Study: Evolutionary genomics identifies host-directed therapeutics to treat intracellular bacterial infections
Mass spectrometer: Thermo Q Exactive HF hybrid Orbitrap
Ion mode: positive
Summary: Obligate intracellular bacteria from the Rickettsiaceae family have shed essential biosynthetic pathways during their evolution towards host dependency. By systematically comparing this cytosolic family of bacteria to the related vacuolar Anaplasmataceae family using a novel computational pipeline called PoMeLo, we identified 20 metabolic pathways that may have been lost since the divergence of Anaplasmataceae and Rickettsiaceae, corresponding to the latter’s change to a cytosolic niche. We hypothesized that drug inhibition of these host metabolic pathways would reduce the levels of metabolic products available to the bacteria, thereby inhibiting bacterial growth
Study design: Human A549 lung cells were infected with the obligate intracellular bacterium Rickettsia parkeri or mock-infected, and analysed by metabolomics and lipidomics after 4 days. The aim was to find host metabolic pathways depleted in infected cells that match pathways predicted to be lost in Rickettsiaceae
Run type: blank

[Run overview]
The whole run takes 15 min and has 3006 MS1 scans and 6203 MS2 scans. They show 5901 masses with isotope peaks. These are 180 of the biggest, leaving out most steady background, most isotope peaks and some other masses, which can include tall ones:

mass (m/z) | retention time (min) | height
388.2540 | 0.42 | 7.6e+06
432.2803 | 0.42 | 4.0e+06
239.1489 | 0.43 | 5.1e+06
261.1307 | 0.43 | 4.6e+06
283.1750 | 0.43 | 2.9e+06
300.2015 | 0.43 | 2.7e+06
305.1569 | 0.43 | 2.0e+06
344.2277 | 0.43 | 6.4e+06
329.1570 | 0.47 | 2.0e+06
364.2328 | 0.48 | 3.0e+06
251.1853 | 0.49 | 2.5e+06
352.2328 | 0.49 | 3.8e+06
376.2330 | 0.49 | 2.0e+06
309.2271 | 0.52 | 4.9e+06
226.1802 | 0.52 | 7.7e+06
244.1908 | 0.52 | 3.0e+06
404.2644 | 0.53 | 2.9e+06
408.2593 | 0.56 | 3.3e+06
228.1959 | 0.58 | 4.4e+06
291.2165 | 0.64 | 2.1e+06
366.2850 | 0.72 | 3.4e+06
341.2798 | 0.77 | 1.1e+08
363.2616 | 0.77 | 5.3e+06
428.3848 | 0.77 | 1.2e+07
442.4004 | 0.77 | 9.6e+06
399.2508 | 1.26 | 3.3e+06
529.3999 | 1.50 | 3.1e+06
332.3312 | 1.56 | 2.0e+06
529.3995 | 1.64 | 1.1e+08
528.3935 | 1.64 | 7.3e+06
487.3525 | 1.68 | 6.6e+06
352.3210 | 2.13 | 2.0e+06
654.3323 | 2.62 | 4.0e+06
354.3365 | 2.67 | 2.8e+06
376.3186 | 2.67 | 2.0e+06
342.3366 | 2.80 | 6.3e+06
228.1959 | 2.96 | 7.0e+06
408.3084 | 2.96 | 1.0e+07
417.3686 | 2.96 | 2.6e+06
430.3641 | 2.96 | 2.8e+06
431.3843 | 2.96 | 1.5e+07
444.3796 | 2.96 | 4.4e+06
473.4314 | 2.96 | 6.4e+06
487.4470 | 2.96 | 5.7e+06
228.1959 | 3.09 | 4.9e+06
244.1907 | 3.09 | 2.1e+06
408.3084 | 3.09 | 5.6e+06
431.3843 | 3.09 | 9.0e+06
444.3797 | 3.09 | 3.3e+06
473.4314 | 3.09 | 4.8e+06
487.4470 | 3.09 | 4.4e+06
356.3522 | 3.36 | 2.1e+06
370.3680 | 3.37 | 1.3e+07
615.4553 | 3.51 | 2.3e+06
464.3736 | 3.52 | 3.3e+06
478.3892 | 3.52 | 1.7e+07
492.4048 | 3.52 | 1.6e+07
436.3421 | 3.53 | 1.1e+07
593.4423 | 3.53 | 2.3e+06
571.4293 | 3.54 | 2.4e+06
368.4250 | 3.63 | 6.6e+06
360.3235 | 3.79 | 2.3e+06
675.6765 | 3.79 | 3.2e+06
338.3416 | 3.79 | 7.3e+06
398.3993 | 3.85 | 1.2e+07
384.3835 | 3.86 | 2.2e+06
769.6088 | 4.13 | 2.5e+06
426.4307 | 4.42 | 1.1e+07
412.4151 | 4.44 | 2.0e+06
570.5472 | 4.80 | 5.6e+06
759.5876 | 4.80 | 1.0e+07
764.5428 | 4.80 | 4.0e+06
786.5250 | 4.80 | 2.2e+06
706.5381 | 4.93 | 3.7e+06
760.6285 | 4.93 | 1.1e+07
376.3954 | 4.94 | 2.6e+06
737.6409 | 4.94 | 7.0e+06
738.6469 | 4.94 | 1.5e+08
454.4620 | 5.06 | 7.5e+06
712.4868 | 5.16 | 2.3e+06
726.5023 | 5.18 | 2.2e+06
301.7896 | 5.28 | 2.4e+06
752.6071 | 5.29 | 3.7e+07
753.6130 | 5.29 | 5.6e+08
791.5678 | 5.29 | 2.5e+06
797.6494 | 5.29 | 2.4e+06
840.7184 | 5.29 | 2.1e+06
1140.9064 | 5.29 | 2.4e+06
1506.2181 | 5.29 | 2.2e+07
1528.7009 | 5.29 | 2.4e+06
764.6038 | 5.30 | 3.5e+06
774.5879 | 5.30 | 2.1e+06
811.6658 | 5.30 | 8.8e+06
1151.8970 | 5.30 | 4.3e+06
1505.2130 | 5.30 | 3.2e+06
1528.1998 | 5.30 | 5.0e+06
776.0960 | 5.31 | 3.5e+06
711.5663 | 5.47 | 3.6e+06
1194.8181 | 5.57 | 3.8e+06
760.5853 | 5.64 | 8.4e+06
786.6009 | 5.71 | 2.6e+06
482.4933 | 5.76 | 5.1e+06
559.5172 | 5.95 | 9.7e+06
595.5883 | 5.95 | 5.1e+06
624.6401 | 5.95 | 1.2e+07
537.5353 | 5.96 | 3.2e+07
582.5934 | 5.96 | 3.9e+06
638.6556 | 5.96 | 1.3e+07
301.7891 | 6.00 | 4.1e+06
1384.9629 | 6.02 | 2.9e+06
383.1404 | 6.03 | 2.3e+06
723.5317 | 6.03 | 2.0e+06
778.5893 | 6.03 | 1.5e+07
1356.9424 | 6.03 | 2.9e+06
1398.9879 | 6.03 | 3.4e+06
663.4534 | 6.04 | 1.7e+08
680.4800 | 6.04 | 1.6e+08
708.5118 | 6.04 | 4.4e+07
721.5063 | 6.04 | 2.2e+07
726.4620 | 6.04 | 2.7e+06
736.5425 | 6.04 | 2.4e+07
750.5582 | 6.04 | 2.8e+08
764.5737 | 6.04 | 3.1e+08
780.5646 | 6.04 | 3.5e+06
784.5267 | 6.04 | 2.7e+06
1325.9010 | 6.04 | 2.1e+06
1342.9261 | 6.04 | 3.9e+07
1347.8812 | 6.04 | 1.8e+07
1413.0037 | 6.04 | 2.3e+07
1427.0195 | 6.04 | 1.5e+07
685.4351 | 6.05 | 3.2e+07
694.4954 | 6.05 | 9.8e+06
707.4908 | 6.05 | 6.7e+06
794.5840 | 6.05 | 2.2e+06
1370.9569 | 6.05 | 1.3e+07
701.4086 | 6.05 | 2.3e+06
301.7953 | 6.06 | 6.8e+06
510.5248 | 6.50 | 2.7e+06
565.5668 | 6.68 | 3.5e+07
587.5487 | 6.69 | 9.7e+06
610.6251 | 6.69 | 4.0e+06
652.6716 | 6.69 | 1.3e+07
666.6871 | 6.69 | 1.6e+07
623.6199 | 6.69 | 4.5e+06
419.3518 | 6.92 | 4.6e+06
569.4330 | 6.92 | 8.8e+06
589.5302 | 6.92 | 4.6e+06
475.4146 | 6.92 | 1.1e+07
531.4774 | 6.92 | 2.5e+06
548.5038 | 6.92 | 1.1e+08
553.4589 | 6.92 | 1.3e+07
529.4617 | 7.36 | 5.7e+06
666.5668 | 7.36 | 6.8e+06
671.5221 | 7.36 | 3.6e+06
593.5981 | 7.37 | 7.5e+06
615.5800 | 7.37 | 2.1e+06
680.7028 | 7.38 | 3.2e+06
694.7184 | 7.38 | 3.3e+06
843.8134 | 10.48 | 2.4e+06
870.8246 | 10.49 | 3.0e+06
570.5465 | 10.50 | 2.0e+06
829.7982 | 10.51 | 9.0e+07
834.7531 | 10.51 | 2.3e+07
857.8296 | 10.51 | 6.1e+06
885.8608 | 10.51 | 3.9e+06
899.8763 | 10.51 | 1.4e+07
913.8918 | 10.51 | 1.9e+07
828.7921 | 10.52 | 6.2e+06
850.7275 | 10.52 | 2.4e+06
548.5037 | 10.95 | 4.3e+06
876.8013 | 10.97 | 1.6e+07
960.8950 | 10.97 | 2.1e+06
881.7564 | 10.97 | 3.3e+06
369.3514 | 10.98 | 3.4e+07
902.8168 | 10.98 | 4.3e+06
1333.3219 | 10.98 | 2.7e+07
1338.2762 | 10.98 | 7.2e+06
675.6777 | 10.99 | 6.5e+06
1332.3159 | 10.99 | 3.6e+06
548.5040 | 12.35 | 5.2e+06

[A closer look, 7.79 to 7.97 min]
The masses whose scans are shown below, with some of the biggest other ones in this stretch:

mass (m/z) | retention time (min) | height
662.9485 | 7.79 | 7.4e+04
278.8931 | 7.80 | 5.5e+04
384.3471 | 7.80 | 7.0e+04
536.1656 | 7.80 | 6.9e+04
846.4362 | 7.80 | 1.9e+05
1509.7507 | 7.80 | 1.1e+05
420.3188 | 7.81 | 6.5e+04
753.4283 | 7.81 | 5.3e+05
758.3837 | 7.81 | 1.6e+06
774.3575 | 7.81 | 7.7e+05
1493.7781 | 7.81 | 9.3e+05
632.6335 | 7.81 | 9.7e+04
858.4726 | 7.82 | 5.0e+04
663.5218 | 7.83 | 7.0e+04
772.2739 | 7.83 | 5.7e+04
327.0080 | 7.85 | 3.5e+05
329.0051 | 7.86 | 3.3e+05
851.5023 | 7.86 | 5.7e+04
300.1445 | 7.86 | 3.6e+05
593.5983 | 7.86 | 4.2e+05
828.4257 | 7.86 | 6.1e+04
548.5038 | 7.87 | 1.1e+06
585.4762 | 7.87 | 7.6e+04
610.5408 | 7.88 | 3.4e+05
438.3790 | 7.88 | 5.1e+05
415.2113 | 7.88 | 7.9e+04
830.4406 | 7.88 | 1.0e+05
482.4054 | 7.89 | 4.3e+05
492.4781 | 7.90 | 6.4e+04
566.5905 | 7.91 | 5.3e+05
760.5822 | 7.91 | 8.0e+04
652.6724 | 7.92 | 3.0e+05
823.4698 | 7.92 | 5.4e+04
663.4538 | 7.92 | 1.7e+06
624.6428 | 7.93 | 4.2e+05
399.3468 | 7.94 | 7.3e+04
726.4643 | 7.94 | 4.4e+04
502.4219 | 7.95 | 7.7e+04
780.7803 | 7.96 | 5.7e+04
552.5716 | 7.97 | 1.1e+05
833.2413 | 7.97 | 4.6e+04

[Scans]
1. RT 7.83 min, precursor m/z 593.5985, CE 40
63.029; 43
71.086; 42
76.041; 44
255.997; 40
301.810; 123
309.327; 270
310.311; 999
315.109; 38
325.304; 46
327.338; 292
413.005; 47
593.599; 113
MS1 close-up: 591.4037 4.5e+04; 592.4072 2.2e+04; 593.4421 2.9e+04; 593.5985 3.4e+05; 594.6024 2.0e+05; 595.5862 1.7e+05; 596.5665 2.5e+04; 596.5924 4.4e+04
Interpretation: Ion formula probably C38H77N2O2+. This spectrum alone may not be enough to confirm it.

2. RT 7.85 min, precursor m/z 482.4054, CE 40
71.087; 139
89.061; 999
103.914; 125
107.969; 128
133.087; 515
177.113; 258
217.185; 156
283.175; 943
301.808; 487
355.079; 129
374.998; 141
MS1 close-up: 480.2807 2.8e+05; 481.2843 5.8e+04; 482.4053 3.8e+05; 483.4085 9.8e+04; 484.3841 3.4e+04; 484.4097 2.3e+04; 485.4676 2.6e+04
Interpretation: Composition C25H56NO7+; not identified further. A better scan would help confirm this.

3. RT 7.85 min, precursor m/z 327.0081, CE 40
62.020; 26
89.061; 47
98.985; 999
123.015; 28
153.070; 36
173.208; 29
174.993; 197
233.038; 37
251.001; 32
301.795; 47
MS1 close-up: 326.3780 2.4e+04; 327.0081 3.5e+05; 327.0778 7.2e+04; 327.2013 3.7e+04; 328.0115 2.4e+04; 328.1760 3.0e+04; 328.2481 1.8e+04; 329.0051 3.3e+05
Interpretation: Ion formula probably C9H19Cl3O4P+.

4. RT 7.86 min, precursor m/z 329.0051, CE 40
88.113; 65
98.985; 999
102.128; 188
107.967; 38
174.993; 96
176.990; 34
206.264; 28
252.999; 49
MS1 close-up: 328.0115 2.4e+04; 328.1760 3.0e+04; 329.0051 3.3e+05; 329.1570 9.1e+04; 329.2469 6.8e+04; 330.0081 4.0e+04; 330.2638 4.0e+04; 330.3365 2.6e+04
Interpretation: Ion formula probably C9H19Cl3O4P+. What was isolated is the M+2 isotope of that ion.

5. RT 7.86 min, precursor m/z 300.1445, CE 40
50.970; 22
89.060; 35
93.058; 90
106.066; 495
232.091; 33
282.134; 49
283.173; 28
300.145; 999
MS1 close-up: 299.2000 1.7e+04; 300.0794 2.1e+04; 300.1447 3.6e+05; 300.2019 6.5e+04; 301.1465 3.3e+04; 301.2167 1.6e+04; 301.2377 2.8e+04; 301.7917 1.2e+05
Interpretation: Formula candidates: C14H22NO6+, score 0.88. Top candidate: [M+H]+ of C14H21NO6. Under C14H22NO6+: assigned product ions: 106.066 C7H8N+, 89.060 C4H9O2+.

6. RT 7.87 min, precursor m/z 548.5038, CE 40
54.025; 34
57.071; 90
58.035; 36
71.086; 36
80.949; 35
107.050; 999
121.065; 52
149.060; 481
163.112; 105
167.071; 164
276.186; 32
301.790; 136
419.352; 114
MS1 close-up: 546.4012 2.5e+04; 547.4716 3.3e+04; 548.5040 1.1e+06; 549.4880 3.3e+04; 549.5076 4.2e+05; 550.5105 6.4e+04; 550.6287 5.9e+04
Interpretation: Likely Irganox 1076, CCCCCCCCCCCCCCCCCCOC(=O)CCc1cc(C(C)(C)C)c(O)c(C(C)(C)C)c1 or a close isomer (C35H62O3, [M+NH4]+). Class: Fatty Acyls.
Fragment ions:
  m/z 57.071 C4H9+
  m/z 107.050 C7H7O+
  m/z 121.065 C8H9O+
  m/z 149.060 C9H9O2+
  m/z 163.112 C11H15O+
  m/z 167.071 C9H11O3+

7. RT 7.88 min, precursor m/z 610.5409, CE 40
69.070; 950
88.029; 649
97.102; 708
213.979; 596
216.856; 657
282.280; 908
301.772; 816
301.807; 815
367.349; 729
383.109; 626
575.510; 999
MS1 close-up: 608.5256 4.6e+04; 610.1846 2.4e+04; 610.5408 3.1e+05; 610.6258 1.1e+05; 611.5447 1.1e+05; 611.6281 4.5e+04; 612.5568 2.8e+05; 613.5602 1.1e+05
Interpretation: Ion formula probably C37H72NO5+. Much of the strong signal is not assigned to this ion.

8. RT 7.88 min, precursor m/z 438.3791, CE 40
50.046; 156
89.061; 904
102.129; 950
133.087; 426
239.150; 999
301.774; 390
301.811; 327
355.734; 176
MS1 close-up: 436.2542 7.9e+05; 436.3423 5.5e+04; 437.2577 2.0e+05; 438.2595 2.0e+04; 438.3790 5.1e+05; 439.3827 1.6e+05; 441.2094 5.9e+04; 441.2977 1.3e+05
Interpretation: Ion formula probably C23H52NO6+. Class: Organooxygen compounds.
Fragment ions:
  m/z 239.150 C10H23O6+

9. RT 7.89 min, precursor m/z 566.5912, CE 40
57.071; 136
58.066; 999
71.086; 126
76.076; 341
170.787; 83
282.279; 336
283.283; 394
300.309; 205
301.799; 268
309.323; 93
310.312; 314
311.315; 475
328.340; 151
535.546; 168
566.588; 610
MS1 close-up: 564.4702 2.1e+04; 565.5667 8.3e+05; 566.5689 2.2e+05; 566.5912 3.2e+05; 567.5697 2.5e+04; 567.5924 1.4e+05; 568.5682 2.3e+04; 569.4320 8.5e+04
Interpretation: Low-mass fragments fit 76.076 C3H10NO+, 71.086 C5H11+.

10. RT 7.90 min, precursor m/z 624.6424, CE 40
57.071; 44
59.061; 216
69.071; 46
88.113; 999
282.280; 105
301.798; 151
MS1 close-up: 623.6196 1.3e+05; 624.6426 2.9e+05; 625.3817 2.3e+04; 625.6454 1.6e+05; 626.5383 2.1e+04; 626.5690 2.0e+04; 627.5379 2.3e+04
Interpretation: Low-mass fragments fit 88.113 C5H14N+. Formula candidates: C44H82N+, score 0.11.

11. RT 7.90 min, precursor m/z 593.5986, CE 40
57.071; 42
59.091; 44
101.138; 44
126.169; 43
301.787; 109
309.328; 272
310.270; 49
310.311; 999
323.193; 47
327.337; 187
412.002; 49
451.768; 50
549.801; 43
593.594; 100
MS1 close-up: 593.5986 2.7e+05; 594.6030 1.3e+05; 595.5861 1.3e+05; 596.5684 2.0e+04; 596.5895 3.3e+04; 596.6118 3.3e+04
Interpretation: Ion formula probably C38H77N2O2+. This spectrum alone may not be enough to confirm it.

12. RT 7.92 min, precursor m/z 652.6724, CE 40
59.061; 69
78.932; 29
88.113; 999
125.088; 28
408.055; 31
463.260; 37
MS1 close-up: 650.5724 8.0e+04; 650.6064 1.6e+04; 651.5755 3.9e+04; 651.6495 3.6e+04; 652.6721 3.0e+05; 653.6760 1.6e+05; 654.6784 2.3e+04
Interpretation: Low-mass fragments fit 88.113 C5H14N+. Formula candidates: C41H86N3O2+, score 0.13.

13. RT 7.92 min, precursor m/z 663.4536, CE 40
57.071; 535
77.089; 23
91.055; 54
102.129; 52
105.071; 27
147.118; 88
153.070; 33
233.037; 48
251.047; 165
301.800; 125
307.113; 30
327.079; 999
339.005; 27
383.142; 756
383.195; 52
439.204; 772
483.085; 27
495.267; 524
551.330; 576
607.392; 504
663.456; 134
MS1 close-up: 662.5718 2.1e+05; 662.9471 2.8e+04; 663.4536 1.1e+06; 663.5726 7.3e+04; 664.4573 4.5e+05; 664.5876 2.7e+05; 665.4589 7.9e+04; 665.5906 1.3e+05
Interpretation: Low-mass fragments fit 147.118 C11H15+, 102.129 C6H16N+, 91.055 C7H7+.

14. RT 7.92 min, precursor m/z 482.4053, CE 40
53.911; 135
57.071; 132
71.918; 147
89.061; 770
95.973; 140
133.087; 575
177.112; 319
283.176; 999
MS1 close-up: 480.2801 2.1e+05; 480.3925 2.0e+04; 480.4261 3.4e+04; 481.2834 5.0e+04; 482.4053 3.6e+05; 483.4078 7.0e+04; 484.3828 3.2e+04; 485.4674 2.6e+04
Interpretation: C25H56NO7+; most likely C25H52O7 as [M+NH4]+. No structure assigned. Class: Organooxygen compounds.
Candidates for C25H52O7 [M+NH4]+, with the chance of each:
  CCCCCCCCCCCCCOCCOCCOCCOCCOCCOCCO, p=0.28
  CCCCCCCCCCCC(C)OCCOCCOCCOCCOCCOCCO (in silico), p=0.06
  none of these, p=0.66
Fragment ions:
  m/z 57.071 C4H9+

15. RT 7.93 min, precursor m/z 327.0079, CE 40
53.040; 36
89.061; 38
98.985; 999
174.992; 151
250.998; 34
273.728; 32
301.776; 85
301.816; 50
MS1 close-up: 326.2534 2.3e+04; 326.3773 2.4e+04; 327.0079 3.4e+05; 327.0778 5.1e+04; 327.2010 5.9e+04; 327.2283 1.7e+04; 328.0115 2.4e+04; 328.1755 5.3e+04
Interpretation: Ion formula probably C9H19Cl3O4P+. Class: Organic phosphoric acids and derivatives.

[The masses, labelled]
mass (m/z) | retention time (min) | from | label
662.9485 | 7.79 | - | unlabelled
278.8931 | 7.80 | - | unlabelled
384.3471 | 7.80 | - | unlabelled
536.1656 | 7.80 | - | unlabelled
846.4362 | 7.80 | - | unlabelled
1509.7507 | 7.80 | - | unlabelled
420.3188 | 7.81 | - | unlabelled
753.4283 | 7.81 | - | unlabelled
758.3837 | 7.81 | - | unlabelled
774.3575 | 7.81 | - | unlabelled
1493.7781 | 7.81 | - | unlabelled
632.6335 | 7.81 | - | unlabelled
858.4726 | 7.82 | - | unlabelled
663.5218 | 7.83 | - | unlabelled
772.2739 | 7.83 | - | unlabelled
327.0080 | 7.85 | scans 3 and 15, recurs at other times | tentatively C9H19Cl3O4P+ (perhaps background, or a peak's tail)
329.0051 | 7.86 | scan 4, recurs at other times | perhaps an isotope peak of C9H19Cl3O4P+ (perhaps background, or a peak's tail)
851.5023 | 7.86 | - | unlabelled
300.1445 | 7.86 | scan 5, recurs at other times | unlabelled (perhaps background, or a peak's tail)
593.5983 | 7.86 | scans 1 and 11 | tentatively C38H77N2O2+
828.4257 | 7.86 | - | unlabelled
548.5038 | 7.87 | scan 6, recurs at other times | likely Irganox 1076 or an isomer, C35H62O3 [M+NH4]+, usually a lab contaminant (perhaps background, or a peak's tail)
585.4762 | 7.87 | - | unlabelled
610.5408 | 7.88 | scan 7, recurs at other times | tentatively C37H72NO5+ (the spectrum may be mixed) (perhaps background, or a peak's tail)
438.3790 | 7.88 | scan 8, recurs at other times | tentatively C23H52NO6+ (perhaps background, or a peak's tail)
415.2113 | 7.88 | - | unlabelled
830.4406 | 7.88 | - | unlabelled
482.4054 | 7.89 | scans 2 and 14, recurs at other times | probably C25H52O7 [M+NH4]+ (perhaps background, or a peak's tail)
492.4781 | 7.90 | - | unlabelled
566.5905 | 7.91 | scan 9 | unlabelled
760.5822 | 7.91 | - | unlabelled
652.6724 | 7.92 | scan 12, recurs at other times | unlabelled (perhaps background, or a peak's tail)
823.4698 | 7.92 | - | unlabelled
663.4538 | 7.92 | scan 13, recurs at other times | unlabelled (perhaps background, or a peak's tail)
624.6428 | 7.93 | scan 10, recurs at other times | unlabelled (perhaps background, or a peak's tail)
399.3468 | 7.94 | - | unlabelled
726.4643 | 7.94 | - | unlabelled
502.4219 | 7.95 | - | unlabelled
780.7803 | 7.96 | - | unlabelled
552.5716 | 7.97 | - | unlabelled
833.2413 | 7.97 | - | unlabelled